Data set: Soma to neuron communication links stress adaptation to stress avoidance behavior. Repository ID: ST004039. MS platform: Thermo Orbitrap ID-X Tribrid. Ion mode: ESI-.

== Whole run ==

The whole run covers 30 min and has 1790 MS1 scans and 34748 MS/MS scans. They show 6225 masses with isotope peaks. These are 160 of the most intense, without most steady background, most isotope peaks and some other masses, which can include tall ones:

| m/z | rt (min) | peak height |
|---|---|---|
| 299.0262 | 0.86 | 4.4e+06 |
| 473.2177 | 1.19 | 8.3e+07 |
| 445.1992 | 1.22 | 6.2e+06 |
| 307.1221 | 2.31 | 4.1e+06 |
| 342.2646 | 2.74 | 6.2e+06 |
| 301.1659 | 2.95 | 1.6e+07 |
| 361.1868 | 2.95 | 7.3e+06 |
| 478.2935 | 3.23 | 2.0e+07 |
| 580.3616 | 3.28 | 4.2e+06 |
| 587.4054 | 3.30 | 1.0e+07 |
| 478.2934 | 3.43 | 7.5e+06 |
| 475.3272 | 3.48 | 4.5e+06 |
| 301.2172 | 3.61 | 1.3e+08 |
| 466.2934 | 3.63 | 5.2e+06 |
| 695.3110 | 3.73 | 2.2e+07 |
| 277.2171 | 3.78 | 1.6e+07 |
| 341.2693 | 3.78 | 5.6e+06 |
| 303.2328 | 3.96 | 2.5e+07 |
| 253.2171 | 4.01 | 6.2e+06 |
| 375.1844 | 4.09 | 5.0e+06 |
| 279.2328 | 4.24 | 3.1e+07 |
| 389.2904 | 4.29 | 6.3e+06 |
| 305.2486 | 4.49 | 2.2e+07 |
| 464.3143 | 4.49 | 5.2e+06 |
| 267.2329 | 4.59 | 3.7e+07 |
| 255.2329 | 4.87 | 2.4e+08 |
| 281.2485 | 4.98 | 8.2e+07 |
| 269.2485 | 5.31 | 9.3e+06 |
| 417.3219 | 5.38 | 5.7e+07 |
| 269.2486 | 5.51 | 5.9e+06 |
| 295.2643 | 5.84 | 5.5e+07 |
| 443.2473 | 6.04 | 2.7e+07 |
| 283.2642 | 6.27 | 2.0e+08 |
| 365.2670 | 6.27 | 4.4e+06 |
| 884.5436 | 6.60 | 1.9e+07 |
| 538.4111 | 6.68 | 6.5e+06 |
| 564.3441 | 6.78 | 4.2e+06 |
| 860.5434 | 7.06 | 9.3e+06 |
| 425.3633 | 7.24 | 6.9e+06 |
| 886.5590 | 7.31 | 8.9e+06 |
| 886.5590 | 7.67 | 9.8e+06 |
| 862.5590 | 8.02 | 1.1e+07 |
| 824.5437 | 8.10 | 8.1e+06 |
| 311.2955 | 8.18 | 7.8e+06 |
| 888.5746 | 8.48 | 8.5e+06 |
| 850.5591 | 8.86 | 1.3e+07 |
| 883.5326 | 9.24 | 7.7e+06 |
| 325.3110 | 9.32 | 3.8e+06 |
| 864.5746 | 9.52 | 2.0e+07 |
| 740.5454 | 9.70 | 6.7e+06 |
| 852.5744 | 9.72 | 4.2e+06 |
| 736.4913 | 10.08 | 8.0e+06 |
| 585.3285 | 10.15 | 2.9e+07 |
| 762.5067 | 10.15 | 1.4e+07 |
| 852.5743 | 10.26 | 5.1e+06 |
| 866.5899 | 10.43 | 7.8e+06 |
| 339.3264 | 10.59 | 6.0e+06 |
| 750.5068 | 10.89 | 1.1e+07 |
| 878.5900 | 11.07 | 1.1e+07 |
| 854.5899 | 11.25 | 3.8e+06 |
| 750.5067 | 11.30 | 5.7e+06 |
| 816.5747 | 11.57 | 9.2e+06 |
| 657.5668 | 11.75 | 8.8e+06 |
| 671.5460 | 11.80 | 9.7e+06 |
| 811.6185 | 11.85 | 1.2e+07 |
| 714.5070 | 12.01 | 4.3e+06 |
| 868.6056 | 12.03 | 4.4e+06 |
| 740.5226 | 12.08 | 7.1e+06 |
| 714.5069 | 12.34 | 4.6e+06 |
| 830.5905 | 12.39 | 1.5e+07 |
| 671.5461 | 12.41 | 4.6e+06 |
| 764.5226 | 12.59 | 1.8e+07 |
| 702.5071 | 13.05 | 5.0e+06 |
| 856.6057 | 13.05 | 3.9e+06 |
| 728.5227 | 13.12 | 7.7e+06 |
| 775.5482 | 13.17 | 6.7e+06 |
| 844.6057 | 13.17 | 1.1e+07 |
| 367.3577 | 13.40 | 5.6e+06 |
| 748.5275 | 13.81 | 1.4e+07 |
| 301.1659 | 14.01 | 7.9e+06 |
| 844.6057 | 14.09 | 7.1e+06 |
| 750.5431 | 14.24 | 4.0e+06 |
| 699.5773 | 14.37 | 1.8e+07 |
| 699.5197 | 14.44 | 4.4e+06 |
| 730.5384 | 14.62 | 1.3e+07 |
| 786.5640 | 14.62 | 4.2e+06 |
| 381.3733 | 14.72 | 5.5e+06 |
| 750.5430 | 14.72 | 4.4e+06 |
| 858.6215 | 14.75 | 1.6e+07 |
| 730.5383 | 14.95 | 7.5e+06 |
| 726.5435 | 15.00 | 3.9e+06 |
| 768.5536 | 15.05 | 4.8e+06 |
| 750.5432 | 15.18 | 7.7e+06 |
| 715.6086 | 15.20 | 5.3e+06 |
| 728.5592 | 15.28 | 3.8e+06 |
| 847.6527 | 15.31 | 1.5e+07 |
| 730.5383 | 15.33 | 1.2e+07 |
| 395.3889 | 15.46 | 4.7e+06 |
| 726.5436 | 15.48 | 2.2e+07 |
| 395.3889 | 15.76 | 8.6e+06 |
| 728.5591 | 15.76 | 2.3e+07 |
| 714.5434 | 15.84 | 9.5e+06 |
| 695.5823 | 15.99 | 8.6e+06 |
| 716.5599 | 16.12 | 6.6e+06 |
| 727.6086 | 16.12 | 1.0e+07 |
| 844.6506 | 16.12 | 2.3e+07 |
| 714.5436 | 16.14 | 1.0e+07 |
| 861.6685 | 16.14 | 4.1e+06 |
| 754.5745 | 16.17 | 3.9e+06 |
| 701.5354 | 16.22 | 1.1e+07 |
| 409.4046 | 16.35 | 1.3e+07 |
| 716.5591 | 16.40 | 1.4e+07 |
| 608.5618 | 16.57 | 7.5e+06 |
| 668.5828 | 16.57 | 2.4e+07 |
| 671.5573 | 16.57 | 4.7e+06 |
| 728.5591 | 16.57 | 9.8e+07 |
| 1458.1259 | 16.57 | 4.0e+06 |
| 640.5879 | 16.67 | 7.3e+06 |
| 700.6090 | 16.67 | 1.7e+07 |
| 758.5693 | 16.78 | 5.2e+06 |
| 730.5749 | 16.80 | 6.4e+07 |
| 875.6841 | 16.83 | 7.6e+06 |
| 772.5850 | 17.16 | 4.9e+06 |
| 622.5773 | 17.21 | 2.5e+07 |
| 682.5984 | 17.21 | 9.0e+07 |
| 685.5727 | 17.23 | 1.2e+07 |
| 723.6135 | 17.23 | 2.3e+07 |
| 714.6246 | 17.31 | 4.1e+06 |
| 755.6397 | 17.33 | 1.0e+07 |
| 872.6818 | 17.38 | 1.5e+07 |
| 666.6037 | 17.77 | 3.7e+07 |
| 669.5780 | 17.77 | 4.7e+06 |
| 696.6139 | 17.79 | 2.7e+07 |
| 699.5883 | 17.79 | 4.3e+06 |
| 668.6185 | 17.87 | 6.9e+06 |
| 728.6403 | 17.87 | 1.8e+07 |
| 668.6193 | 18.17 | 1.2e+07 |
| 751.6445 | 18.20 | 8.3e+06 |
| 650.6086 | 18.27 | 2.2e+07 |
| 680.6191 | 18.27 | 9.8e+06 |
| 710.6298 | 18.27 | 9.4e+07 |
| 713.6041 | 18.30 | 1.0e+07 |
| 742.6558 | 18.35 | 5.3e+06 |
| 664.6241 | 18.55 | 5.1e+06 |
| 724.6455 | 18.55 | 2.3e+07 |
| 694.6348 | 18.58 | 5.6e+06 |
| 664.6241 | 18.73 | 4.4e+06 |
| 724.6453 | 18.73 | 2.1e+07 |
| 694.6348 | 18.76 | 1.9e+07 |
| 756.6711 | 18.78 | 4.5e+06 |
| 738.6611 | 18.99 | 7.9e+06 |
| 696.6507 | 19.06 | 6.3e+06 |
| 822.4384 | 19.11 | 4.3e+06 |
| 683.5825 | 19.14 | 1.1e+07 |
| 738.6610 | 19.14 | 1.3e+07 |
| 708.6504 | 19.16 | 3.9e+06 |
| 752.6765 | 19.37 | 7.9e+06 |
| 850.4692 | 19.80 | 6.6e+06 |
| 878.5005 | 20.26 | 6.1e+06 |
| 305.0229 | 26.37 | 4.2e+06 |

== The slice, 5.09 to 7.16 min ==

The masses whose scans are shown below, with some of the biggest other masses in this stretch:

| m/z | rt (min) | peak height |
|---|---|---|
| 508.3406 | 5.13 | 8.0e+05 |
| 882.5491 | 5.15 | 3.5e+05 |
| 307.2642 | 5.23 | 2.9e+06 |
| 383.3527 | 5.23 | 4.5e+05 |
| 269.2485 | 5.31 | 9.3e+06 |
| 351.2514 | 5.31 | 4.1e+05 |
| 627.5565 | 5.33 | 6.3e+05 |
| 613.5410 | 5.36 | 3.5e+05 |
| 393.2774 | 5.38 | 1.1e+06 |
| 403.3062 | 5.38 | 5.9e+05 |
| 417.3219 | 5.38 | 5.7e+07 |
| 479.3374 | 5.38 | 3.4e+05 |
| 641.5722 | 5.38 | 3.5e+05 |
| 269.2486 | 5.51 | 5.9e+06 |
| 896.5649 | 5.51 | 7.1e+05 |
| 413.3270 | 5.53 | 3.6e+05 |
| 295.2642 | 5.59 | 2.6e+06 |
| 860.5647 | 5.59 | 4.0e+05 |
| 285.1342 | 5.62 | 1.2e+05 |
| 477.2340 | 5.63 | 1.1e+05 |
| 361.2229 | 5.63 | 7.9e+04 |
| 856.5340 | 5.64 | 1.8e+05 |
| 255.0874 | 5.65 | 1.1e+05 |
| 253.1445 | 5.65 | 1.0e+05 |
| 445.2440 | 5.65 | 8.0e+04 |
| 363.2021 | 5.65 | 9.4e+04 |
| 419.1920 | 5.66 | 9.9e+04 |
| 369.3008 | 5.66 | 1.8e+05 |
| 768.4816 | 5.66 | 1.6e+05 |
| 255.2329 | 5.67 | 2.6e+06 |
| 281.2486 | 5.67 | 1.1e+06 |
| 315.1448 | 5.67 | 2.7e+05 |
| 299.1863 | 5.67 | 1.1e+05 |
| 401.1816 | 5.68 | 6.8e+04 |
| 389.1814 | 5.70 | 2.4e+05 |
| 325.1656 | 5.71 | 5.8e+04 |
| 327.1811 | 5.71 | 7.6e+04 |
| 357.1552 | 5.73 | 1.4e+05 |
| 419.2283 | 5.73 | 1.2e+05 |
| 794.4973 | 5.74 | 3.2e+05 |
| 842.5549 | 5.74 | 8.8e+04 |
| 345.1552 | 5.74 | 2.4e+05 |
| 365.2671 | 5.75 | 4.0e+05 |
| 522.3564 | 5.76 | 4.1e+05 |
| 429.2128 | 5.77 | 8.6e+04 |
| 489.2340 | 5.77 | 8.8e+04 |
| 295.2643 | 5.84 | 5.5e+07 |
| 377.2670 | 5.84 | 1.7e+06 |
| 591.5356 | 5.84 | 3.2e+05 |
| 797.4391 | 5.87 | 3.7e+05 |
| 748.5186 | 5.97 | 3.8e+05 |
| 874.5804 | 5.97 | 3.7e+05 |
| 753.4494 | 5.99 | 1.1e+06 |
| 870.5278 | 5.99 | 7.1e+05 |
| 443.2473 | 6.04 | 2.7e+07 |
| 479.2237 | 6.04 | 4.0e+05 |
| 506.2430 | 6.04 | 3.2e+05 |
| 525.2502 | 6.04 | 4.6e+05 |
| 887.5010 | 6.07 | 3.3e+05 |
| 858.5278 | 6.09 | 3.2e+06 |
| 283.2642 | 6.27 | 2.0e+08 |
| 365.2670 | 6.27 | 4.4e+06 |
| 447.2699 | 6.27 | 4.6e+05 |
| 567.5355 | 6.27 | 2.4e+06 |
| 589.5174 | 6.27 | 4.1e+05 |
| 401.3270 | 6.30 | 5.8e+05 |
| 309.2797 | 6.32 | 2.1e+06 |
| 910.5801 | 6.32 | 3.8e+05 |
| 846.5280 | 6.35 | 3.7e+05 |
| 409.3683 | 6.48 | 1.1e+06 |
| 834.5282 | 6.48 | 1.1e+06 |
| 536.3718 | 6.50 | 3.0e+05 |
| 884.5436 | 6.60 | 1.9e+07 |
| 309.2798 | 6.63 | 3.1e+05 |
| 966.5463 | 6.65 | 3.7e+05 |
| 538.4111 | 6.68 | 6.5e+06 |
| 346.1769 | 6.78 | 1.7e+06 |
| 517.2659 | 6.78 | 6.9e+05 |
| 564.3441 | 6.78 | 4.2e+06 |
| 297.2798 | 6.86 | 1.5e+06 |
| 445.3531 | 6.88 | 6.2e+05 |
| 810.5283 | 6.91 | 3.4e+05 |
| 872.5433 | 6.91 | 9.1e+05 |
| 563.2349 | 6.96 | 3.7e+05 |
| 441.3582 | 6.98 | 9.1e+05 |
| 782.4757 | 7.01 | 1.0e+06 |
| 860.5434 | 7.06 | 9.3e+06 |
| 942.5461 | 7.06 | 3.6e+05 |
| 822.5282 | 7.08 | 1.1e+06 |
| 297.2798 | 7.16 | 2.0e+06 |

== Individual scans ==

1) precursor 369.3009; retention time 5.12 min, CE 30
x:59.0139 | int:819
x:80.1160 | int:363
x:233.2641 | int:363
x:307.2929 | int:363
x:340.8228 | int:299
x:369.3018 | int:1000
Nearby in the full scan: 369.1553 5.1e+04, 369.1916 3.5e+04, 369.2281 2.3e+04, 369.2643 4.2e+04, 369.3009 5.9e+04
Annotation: Tentative composition C22H41O4-. The spectrum may be mixed.

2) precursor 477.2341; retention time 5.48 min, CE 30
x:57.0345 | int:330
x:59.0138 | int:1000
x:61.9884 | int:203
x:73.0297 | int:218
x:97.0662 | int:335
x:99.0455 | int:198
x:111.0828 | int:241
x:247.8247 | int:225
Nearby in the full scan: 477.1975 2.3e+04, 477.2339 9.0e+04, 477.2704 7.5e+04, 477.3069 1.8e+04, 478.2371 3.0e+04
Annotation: Tentative composition C22H37O11-. This scan alone may not settle the call. The spectrum may be mixed.
Peak assignments: 57.0345 C3H5O-; 59.0138 C2H3O2-; 73.0297 C3H5O2-; 97.0662 C6H9O-; 99.0455 C5H7O2-

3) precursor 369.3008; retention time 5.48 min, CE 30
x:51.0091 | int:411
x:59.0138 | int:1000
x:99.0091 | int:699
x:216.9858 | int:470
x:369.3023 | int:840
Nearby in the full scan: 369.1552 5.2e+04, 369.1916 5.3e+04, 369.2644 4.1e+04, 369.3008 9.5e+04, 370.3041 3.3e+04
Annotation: Tentative composition C22H41O4-. The spectrum may be mixed.
Peak assignments: 59.0138 C2H3O2-; 99.0091 C4H3O3-; 369.3023 C22H41O4- (precursor)

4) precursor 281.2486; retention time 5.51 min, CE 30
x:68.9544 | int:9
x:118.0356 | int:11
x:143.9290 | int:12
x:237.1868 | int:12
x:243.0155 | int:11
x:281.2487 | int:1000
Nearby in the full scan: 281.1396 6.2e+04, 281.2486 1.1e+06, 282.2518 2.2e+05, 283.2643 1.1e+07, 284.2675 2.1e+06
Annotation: Tentative composition C18H33O2-. This scan alone may not settle the call.

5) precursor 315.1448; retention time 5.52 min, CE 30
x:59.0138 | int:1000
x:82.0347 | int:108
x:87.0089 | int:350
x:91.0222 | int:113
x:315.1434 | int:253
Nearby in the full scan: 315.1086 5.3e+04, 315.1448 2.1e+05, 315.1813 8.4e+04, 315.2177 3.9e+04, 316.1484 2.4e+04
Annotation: Tentative composition C15H23O7-. This scan alone may not settle the call.
Peak assignments: 59.0138 C2H3O2-; 87.0089 C3H3O3-; 315.1434 C15H23O7- (precursor)

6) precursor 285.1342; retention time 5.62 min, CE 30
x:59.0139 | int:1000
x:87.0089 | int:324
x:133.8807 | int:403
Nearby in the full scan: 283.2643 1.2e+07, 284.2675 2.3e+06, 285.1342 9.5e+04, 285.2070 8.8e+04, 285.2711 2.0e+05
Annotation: Tentative composition C14H21O6-. The spectrum may be mixed.
Peak assignments: 59.0139 C2H3O2-; 87.0089 C3H3O3-

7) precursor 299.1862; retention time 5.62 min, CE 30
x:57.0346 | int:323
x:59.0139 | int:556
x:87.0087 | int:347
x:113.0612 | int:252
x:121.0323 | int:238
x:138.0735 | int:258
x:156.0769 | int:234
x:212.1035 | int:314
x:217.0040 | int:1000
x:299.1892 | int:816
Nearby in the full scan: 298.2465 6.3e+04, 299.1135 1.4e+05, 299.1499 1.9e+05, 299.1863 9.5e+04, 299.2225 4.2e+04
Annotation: No confident match or formula. The spectrum may be mixed.

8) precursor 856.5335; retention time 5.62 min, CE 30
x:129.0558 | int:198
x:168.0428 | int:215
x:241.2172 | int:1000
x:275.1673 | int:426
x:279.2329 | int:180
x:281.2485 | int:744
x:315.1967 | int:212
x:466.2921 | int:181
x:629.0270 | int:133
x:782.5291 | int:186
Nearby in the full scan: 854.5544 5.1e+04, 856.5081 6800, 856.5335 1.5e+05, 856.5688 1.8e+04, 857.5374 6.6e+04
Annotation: Tentative composition C45H79NO12P-.
Peak assignments: 129.0558 C6H9O3-; 168.0428 C4H11NO4P-; 241.2172 C15H29O2-; 275.1673 C20H21N-•; 279.2329 C18H31O2-; 281.2485 C18H33O2-; 315.1967 C20H27O3-; 466.2921 C26H42O7-•

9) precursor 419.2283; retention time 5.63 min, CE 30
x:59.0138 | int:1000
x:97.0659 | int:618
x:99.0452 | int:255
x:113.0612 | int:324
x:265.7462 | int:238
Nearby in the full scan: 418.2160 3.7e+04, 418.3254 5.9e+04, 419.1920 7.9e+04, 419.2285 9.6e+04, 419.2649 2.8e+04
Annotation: Tentative composition C20H35O9-. The spectrum may be mixed.
Peak assignments: 59.0138 C2H3O2-; 97.0659 C6H9O-; 99.0452 C5H7O2-; 113.0612 C6H9O2-

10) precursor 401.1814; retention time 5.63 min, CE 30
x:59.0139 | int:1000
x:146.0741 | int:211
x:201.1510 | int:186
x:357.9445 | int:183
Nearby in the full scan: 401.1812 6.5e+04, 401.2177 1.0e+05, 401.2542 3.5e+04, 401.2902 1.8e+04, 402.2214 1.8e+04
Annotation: Tentative composition C19H29O9-. This scan alone may not settle the call. The spectrum may be mixed.
Peak assignments: 59.0139 C2H3O2-; 146.0741 C10H10O-•

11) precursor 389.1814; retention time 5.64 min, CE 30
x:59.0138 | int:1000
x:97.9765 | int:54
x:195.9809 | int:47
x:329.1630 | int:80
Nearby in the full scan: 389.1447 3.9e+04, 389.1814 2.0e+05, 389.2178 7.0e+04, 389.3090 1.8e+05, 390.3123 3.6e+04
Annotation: Tentative composition C18H29O9-. The spectrum may be mixed.
Peak assignments: 59.0138 C2H3O2-

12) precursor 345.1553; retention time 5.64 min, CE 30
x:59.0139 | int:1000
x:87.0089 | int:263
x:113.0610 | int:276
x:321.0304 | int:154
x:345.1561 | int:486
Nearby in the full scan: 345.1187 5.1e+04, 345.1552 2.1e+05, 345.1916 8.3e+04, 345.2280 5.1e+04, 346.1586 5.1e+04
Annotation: Tentative composition C16H25O8-.
Peak assignments: 59.0139 C2H3O2-; 87.0089 C3H3O3-; 113.0610 C6H9O2-; 345.1561 C16H25O8- (precursor)

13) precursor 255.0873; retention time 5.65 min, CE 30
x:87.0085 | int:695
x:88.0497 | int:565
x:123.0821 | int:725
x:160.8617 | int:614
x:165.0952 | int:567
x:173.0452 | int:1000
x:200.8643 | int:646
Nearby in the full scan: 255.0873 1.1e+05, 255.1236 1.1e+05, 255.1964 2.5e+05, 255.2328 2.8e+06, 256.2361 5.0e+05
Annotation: Tentative composition C12H15O6-. The spectrum may be mixed.
Peak assignments: 87.0085 C3H3O3-; 123.0821 C8H11O-; 173.0452 C7H9O5- (loss of C5H6O)
Possible structures for C11H14O4 [M+HCOO]- (probability): CC=CC1OC2C(=CC1O)C(=O)OC2C (0.16); not listed (0.84)

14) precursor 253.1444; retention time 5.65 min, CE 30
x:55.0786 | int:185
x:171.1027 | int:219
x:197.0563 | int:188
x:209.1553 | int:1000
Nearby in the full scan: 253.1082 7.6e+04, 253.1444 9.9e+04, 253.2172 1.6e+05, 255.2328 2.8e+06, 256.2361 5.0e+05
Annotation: Likely formula C14H22O4 ([M-H]-, ion C14H21O4-). The spectrum may be mixed.
Peak assignments: 171.1027 C9H15O3- (loss of C5H6O); 209.1553 C13H21O2- (loss of CO2)
Possible structures for C14H22O4 [M-H]- (probability): C=C1C(=O)OC(CCCCCCCC)C1C(=O)O (0.26); 4-methyl-2-octyl-5-oxo-2H-furan-3-carboxylic acid, CCCCCCCCC1OC(=O)C(C)=C1C(=O)O (0.04); not listed (0.70)

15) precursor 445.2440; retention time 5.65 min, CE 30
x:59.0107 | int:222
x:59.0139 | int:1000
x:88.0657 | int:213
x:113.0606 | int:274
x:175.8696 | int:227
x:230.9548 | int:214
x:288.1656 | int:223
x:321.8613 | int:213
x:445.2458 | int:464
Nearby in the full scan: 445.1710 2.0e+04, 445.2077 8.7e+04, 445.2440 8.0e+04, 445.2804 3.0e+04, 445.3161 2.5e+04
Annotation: Tentative composition C22H37O9-. This scan alone may not settle the call. The spectrum may be mixed.

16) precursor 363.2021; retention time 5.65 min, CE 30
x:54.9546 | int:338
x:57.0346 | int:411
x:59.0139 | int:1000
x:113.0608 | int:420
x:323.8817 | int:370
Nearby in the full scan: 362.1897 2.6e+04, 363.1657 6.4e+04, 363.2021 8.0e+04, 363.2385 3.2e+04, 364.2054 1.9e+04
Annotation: Tentative composition C17H31O8-. The spectrum may be mixed.
Peak assignments: 57.0346 C3H5O-; 59.0139 C2H3O2-; 113.0608 C6H9O2-

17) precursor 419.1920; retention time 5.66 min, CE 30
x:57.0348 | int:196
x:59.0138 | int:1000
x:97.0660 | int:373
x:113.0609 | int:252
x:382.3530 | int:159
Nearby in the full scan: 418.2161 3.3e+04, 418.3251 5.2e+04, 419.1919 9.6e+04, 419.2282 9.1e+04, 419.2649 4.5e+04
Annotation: The ion is C19H31O10-. This scan alone may not settle the call. The spectrum may be mixed.
Peak assignments: 57.0348 C3H5O-; 59.0138 C2H3O2-; 97.0660 C6H9O-; 113.0609 C6H9O2-

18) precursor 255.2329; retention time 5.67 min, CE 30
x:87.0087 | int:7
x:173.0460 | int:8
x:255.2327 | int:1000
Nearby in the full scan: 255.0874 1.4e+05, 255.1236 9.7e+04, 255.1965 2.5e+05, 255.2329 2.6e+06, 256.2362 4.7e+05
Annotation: Tentative composition C16H31O2-. This scan alone may not settle the call.

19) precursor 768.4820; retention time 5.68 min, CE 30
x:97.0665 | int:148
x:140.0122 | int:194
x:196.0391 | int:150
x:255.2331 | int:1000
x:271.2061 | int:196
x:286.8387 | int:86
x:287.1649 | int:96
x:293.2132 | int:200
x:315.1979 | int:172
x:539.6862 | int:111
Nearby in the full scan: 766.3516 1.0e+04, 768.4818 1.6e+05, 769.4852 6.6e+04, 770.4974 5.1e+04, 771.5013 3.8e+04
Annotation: Likely formula C41H72NO10P ([M-H]-, ion C41H71NO10P-).
Peak assignments: 97.0665 C6H9O-; 140.0122 C2H7NO4P-; 255.2331 C16H31O2-; 271.2061 C19H27O-; 287.1649 C18H23O3-
Possible structures for C41H72NO10P [M-H]- (probability): CCCCCCCCCCCCCCCC(=O)OCC(COP(=O)(O)OCCN)OC(=O)CCCC=CCC1C=CC(=O)C1C=CC(O)CCCCC (0.19); not listed (0.81)

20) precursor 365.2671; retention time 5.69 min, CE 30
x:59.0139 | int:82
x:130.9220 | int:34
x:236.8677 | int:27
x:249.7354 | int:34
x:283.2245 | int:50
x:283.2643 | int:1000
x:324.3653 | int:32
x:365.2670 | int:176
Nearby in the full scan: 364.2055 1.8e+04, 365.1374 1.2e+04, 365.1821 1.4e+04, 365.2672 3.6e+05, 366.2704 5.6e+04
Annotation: Tentative formulas, best first: C20H36F3O2- 0.16.

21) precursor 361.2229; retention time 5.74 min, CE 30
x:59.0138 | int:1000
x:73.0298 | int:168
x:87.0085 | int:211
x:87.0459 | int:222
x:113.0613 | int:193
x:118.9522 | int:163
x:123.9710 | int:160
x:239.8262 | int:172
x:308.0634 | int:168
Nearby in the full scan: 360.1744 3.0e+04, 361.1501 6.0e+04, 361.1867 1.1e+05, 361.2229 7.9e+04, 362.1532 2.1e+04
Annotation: The ion is C18H33O7-.
Peak assignments: 59.0138 C2H3O2-; 73.0298 C3H5O2-; 87.0085 C3H3O3-; 87.0459 C4H7O2-; 113.0613 C6H9O2-

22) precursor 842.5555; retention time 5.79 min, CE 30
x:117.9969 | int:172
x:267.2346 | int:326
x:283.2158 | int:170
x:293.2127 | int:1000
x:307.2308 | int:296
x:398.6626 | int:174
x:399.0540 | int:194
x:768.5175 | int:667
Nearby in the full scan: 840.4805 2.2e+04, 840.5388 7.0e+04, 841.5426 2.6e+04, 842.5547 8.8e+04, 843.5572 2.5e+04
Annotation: The ion is C45H81NO11P-. Class: Glycerophospholipids.
Peak assignments: 293.2127 C18H29O3-; 307.2308 C22H29N-•; 768.5175 C42H75NO9P- (loss of C3H6O2)

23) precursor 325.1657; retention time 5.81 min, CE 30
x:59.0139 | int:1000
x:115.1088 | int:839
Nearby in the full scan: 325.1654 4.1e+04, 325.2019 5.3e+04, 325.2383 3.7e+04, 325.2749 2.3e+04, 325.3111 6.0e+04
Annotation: Tentative composition C17H25O6-. Another ion of the same compound would help confirm this. The spectrum may be mixed.
Peak assignments: 59.0139 C2H3O2-

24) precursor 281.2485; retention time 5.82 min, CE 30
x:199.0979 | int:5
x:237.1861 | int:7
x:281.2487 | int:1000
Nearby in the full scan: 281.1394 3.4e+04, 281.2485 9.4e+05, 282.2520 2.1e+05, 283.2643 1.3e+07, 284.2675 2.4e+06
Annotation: Tentative composition C18H33O2-. This scan alone may not settle the call.
Peak assignments: 237.1861 C15H25O2- (loss of C3H8); 281.2487 C18H33O2- (precursor)
Possible structures for C18H34O2 [M-H]- (probability): 7,9-dimethylhexadec-6-enoic acid, CCCCCCCC(C)CC(C)=CCCCCC(=O)O (0.04); not listed (0.96)

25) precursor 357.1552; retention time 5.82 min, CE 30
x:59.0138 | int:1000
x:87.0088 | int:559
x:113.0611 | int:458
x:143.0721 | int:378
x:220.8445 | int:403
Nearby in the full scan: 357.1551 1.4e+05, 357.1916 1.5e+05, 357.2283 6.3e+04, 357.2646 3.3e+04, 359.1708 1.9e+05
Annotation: Tentative composition C17H25O8-. The spectrum may be mixed.
Peak assignments: 59.0138 C2H3O2-; 87.0088 C3H3O3-; 113.0611 C6H9O2-; 143.0721 C7H11O3-

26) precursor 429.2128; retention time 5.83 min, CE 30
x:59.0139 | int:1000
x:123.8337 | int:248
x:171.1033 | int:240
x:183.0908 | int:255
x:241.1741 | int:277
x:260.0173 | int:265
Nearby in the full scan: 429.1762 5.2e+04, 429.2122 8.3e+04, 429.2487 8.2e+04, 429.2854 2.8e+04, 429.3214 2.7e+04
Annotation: Tentative composition C21H33O9-. This scan alone may not settle the call. The spectrum may be mixed.
Peak assignments: 59.0139 C2H3O2-; 171.1033 C9H15O3-; 260.0173 C9H8O9-•

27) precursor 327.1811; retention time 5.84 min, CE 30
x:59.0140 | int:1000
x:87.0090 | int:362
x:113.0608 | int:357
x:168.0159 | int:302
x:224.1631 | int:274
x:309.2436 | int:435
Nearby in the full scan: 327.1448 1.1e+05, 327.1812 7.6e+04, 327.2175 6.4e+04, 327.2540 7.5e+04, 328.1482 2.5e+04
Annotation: Tentative composition C17H27O6-. This scan alone may not settle the call. The spectrum may be mixed.
Peak assignments: 59.0140 C2H3O2-; 87.0090 C3H3O3-; 113.0608 C6H9O2-

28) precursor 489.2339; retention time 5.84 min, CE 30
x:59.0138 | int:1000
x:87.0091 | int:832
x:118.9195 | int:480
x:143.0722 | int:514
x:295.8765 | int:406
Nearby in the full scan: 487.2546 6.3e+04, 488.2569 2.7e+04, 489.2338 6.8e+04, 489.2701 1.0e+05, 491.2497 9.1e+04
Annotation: Tentative composition C23H37O11-. This scan alone may not settle the call. The spectrum may be mixed.
Peak assignments: 59.0138 C2H3O2-; 87.0091 C3H3O3-; 143.0722 C7H11O3-

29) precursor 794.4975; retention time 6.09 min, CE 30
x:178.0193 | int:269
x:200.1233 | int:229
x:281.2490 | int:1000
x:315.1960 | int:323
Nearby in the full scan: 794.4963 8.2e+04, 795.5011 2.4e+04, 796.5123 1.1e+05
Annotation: Tentative composition C43H73NO10P-. This scan alone may not settle the call.
Peak assignments: 281.2490 C18H33O2-; 315.1960 C20H27O3-

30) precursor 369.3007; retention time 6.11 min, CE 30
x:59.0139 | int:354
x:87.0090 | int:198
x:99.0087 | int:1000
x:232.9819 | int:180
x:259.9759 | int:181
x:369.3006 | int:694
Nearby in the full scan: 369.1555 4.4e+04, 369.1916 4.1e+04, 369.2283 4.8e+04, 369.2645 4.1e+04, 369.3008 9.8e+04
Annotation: Likely formula C22H42O4 ([M-H]-, ion C22H41O4-). The spectrum may be mixed.
Peak assignments: 59.0139 C2H3O2-; 87.0090 C3H3O3-; 99.0087 C4H3O3-; 369.3006 C22H41O4- (precursor)
Possible structures for C22H42O4 [M-H]- (probability): 4-octadecoxy-4-oxobutanoic acid, CCCCCCCCCCCCCCCCCCOC(=O)CCC(=O)O (0.27); 4-(16-methylheptadecoxy)-4-oxobutanoic acid, CC(C)CCCCCCCCCCCCCCCOC(=O)CCC(=O)O (0.08); not listed (0.65)

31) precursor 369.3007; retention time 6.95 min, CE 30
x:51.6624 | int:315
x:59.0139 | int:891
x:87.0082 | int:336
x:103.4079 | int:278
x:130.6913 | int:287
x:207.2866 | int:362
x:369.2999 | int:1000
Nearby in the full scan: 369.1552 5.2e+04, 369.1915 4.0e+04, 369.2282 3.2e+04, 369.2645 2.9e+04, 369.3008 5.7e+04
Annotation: The ion is C22H41O4-. The spectrum may be mixed.

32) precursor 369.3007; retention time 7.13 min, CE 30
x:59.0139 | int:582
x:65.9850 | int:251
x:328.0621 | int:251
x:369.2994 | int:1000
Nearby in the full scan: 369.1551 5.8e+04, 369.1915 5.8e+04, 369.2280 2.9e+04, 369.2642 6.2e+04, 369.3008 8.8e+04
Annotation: The ion is C22H41O4-.
Peak assignments: 59.0139 C2H3O2-; 369.2994 C22H41O4- (precursor)

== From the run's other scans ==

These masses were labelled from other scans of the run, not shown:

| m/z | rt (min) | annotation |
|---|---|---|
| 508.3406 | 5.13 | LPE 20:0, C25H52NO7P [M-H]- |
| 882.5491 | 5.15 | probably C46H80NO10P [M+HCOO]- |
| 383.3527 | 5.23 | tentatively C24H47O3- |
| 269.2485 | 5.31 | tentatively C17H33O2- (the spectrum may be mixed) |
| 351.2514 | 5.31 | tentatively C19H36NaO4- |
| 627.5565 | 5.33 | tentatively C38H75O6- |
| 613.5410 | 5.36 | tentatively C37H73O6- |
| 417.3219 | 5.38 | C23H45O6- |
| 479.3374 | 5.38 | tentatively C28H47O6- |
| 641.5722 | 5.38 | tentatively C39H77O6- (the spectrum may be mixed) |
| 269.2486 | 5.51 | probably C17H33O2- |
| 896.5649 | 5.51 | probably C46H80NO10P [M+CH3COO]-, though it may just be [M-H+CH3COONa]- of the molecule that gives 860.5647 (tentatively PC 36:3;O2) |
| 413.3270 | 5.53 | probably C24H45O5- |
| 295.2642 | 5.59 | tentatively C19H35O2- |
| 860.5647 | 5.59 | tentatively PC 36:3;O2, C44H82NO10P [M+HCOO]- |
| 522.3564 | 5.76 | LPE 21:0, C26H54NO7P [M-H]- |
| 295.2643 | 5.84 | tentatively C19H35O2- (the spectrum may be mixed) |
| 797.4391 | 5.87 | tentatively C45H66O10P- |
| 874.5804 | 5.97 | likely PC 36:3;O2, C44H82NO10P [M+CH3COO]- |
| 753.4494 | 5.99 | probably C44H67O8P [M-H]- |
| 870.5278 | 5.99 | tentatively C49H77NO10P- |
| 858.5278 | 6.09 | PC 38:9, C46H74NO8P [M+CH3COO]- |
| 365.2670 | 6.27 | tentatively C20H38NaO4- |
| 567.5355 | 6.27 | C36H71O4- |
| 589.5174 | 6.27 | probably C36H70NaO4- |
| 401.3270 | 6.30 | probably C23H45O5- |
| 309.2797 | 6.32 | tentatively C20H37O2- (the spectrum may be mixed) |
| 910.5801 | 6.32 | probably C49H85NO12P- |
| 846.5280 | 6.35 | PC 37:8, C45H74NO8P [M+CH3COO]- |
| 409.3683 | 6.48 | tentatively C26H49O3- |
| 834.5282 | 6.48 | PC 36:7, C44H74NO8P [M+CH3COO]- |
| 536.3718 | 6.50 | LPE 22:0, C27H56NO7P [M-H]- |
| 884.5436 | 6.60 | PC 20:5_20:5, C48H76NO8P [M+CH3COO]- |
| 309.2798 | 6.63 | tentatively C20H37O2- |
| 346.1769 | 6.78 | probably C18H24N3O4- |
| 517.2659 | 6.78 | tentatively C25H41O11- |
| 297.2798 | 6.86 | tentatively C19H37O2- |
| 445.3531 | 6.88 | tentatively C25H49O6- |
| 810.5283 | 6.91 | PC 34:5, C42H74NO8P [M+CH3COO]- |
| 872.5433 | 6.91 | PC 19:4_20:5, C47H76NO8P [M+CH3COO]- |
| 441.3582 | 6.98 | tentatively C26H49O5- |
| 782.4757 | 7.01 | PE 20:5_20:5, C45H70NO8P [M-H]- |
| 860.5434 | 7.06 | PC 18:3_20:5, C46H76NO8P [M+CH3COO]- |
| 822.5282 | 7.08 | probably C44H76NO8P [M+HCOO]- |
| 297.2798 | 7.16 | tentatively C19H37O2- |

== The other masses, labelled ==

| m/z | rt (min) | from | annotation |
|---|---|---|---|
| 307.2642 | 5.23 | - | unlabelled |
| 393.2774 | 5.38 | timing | probably [M+Cl]- of the molecule that gives 417.3219 (C21H42O4) |
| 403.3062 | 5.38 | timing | probably [M+HCOO]- of the molecule that gives 417.3219 (C21H42O4) |
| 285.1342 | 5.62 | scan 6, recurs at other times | tentatively C14H21O6- (the spectrum may be mixed) (perhaps background, or a peak's tail) |
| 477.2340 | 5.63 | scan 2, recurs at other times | tentatively C22H37O11- (the spectrum may be mixed) (perhaps background, or a peak's tail) |
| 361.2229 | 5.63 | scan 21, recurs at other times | C18H33O7- (perhaps background, or a peak's tail) |
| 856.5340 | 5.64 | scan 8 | tentatively C45H79NO12P- |
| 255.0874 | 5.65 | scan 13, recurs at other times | tentatively C12H15O6- (the spectrum may be mixed) (perhaps background, or a peak's tail) |
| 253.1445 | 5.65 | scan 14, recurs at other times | probably C14H22O4 [M-H]- (the spectrum may be mixed) (perhaps background, or a peak's tail) |
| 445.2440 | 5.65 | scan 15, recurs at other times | tentatively C22H37O9- (the spectrum may be mixed) (perhaps background, or a peak's tail) |
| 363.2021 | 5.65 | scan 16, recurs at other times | tentatively C17H31O8- (the spectrum may be mixed) (perhaps background, or a peak's tail) |
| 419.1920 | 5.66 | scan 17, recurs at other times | probably C19H31O10- (the spectrum may be mixed) (perhaps background, or a peak's tail) |
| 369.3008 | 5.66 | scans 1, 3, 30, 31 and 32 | probably C22H42O4 [M-H]- (the spectrum may be mixed) |
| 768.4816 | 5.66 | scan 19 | probably C41H72NO10P [M-H]- |
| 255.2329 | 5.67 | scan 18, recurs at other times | tentatively C16H31O2- (perhaps background, or a peak's tail) |
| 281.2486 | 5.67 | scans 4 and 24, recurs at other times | tentatively C18H33O2- (perhaps background, or a peak's tail) |
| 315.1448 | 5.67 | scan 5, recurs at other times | tentatively C15H23O7- (perhaps background, or a peak's tail) |
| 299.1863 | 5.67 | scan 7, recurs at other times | unlabelled (perhaps background, or a peak's tail) |
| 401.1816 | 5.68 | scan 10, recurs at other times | tentatively C19H29O9- (the spectrum may be mixed) (perhaps background, or a peak's tail) |
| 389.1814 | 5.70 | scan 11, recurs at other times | tentatively C18H29O9- (the spectrum may be mixed) (perhaps background, or a peak's tail) |
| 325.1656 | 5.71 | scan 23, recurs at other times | tentatively C17H25O6- (the spectrum may be mixed) (perhaps background, or a peak's tail) |
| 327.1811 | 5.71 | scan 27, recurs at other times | tentatively C17H27O6- (the spectrum may be mixed) (perhaps background, or a peak's tail) |
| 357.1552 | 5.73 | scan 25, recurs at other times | tentatively C17H25O8- (the spectrum may be mixed) (perhaps background, or a peak's tail) |
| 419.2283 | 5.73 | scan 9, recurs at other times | tentatively C20H35O9- (the spectrum may be mixed) (perhaps background, or a peak's tail) |
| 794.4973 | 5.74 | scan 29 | tentatively C43H73NO10P- |
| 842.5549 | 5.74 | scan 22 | C45H81NO11P- |
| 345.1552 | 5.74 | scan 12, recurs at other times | tentatively C16H25O8- (perhaps background, or a peak's tail) |
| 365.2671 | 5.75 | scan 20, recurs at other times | unlabelled (perhaps background, or a peak's tail) |
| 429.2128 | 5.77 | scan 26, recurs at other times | tentatively C21H33O9- (the spectrum may be mixed) (perhaps background, or a peak's tail) |
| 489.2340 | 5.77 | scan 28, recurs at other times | tentatively C23H37O11- (the spectrum may be mixed) (perhaps background, or a peak's tail) |
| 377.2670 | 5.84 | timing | probably [M-H+CH3COONa]- of the molecule that gives 295.2643 (tentatively C19H36O2) |
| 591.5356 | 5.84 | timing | probably [2M-H]- of the molecule that gives 295.2643 (tentatively C19H36O2) |
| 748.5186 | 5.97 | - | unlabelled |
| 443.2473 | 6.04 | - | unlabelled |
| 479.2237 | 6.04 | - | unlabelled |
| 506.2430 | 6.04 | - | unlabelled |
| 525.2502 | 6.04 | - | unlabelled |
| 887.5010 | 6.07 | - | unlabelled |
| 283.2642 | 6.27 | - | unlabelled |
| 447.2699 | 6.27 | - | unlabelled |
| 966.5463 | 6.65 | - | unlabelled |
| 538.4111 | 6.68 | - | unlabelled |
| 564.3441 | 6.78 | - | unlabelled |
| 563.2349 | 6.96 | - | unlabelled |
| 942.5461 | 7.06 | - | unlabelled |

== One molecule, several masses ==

- At 5.38 min, 3 masses probably come from one molecule, C21H42O4: 417.3219 [M+CH3COO]-, 403.3062 [M+HCOO]- and 393.2774 [M+Cl]-.
- At 5.84 min, 3 masses probably come from one molecule, C19H36O2: 295.2643 [M-H]-, 377.2670 [M-H+CH3COONa]- and 591.5356 [2M-H]-.